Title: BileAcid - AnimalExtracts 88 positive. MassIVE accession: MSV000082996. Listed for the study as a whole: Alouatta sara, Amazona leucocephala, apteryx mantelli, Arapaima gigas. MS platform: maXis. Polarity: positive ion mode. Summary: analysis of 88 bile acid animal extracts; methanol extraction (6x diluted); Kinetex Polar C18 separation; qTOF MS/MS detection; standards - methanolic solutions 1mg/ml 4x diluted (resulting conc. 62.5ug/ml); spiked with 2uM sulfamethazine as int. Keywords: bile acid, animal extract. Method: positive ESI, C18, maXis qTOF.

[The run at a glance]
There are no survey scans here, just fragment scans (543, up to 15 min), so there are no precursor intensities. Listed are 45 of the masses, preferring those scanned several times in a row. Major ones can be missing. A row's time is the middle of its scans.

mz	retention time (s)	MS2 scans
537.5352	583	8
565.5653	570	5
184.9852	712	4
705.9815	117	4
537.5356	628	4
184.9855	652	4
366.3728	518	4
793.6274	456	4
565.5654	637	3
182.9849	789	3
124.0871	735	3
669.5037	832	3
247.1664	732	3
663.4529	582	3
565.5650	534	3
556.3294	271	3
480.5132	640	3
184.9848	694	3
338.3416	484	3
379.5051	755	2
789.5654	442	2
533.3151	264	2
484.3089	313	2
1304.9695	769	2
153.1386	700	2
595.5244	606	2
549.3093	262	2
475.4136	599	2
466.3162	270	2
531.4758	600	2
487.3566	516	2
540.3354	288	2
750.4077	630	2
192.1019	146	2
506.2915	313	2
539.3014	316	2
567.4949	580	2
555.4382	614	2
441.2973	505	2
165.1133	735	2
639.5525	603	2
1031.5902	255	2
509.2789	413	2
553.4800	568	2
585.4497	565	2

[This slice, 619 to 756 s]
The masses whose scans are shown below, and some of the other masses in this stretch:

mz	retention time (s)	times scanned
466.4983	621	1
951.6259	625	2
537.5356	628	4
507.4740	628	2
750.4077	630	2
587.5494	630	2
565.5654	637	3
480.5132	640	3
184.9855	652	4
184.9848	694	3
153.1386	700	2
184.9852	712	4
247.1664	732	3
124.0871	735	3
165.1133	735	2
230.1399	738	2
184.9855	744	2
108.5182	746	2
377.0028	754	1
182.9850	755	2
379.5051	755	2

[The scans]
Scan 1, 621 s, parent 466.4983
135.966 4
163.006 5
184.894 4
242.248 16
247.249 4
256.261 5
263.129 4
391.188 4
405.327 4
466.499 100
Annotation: Best ion formula, uncertain: C31H64NO+.

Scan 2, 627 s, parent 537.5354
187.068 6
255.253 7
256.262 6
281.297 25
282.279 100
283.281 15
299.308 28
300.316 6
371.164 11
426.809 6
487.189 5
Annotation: Tentatively N-[2-(hexadecanoylamino)ethyl]hexadecanamide, CCCCCCCCCCCCCCCC(=O)NCCNC(=O)CCCCCCCCCCCCCCC or a related isomer (C34H68N2O2, [M+H]+). Class: Fatty Acyls. This scan alone may not settle the call.
Peaks: m/z 256.262 C16H34NO+; m/z 282.279 C18H36NO+

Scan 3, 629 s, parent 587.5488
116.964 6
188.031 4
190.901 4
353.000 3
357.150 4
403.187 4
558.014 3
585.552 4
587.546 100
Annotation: The ion is C36H72N2NaO2+. This ion alone may not settle the call.

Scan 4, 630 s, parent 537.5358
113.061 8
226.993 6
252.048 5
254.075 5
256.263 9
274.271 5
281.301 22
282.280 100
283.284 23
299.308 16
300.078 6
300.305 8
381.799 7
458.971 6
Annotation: Tentatively N-[2-(hexadecanoylamino)ethyl]hexadecanamide, CCCCCCCCCCCCCCCC(=O)NCCNC(=O)CCCCCCCCCCCCCCC or a related isomer (C34H68N2O2, [M+H]+). This scan alone may not settle the call.
Peaks: m/z 256.263 C16H34NO+; m/z 282.280 C18H36NO+

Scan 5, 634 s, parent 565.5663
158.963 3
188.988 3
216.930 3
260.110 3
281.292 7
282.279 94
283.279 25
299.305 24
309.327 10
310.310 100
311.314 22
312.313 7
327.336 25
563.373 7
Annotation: Likely N-[2-(hexadecanoylamino)ethyl]octadecanamide, CCCCCCCCCCCCCCCCCC(=O)NCCNC(=O)CCCCCCCCCCCCCCC or a close isomer (C36H72N2O2, [M+H]+).
Peaks: m/z 282.279 C18H36NO+; m/z 299.305 C18H39N2O+; m/z 310.310 C20H40NO+; m/z 327.336 C20H43N2O+

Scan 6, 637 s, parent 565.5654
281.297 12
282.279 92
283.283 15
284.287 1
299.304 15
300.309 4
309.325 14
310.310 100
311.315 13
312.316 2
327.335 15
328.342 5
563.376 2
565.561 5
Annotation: Likely N-[2-(hexadecanoylamino)ethyl]octadecanamide, CCCCCCCCCCCCCCCCCC(=O)NCCNC(=O)CCCCCCCCCCCCCCC or a close isomer (C36H72N2O2, [M+H]+). Class: Fatty Acyls.
Peaks: m/z 282.279 C18H36NO+; m/z 299.304 C18H39N2O+; m/z 309.325 C20H41N2+; m/z 310.310 C20H40NO+; m/z 327.335 C20H43N2O+; m/z 565.561 C36H73N2O2+ (precursor)

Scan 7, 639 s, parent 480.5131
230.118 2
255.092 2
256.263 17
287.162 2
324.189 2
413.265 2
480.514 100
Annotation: Best ion formula, uncertain: C32H66NO+.
Peaks: m/z 256.263 C16H34NO+; m/z 480.514 C32H66NO+ (precursor)
Structure candidates for C32H65NO [M+H]+, most likely first: 0.22 N-hexadecylhexadecanamide, CCCCCCCCCCCCCCCCNC(=O)CCCCCCCCCCCCCCC; 0.05 2-ethyl-N-hexadecyltetradecanamide, CCCCCCCCCCCCCCCCNC(=O)C(CC)CCCCCCCCCCCC; 0.73 something else

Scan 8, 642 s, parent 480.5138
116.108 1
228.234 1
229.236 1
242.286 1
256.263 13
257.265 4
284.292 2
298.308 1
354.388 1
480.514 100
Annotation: Tentatively N-hexadecylhexadecanamide, CCCCCCCCCCCCCCCCNC(=O)CCCCCCCCCCCCCCC or a related isomer (C32H65NO, [M+H]+). This scan alone may not settle the call.
Peaks: m/z 256.263 C16H34NO+; m/z 480.514 C32H66NO+ (precursor)

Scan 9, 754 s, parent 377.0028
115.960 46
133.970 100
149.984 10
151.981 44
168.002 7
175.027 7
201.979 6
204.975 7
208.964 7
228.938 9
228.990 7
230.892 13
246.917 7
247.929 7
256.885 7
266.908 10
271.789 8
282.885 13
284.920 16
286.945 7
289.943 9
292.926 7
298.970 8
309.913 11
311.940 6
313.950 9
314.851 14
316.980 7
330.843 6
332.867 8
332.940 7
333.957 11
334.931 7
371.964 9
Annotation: Likely inorganic or metal-containing ion.

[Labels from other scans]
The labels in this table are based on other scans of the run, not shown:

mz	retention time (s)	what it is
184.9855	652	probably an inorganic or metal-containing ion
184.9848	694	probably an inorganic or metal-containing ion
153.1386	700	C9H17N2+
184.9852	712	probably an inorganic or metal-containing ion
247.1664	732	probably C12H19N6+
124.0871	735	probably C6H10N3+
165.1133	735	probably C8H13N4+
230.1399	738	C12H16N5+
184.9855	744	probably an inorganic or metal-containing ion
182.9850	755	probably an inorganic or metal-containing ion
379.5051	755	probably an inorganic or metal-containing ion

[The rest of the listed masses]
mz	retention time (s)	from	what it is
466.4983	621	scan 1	tentatively C31H64NO+
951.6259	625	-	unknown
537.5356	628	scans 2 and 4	tentatively N-[2-(hexadecanoylamino)ethyl]hexadecanamide or an isomer, C34H68N2O2 [M+H]+, usually a lab contaminant
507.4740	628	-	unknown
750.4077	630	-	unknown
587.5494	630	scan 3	probably C36H72N2NaO2+
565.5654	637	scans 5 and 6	likely N-[2-(hexadecanoylamino)ethyl]octadecanamide or an isomer, C36H72N2O2 [M+H]+, usually a lab contaminant
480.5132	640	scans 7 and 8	tentatively N-hexadecylhexadecanamide or an isomer, C32H65NO [M+H]+, usually a lab contaminant
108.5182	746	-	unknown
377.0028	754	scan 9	probably an inorganic or metal-containing ion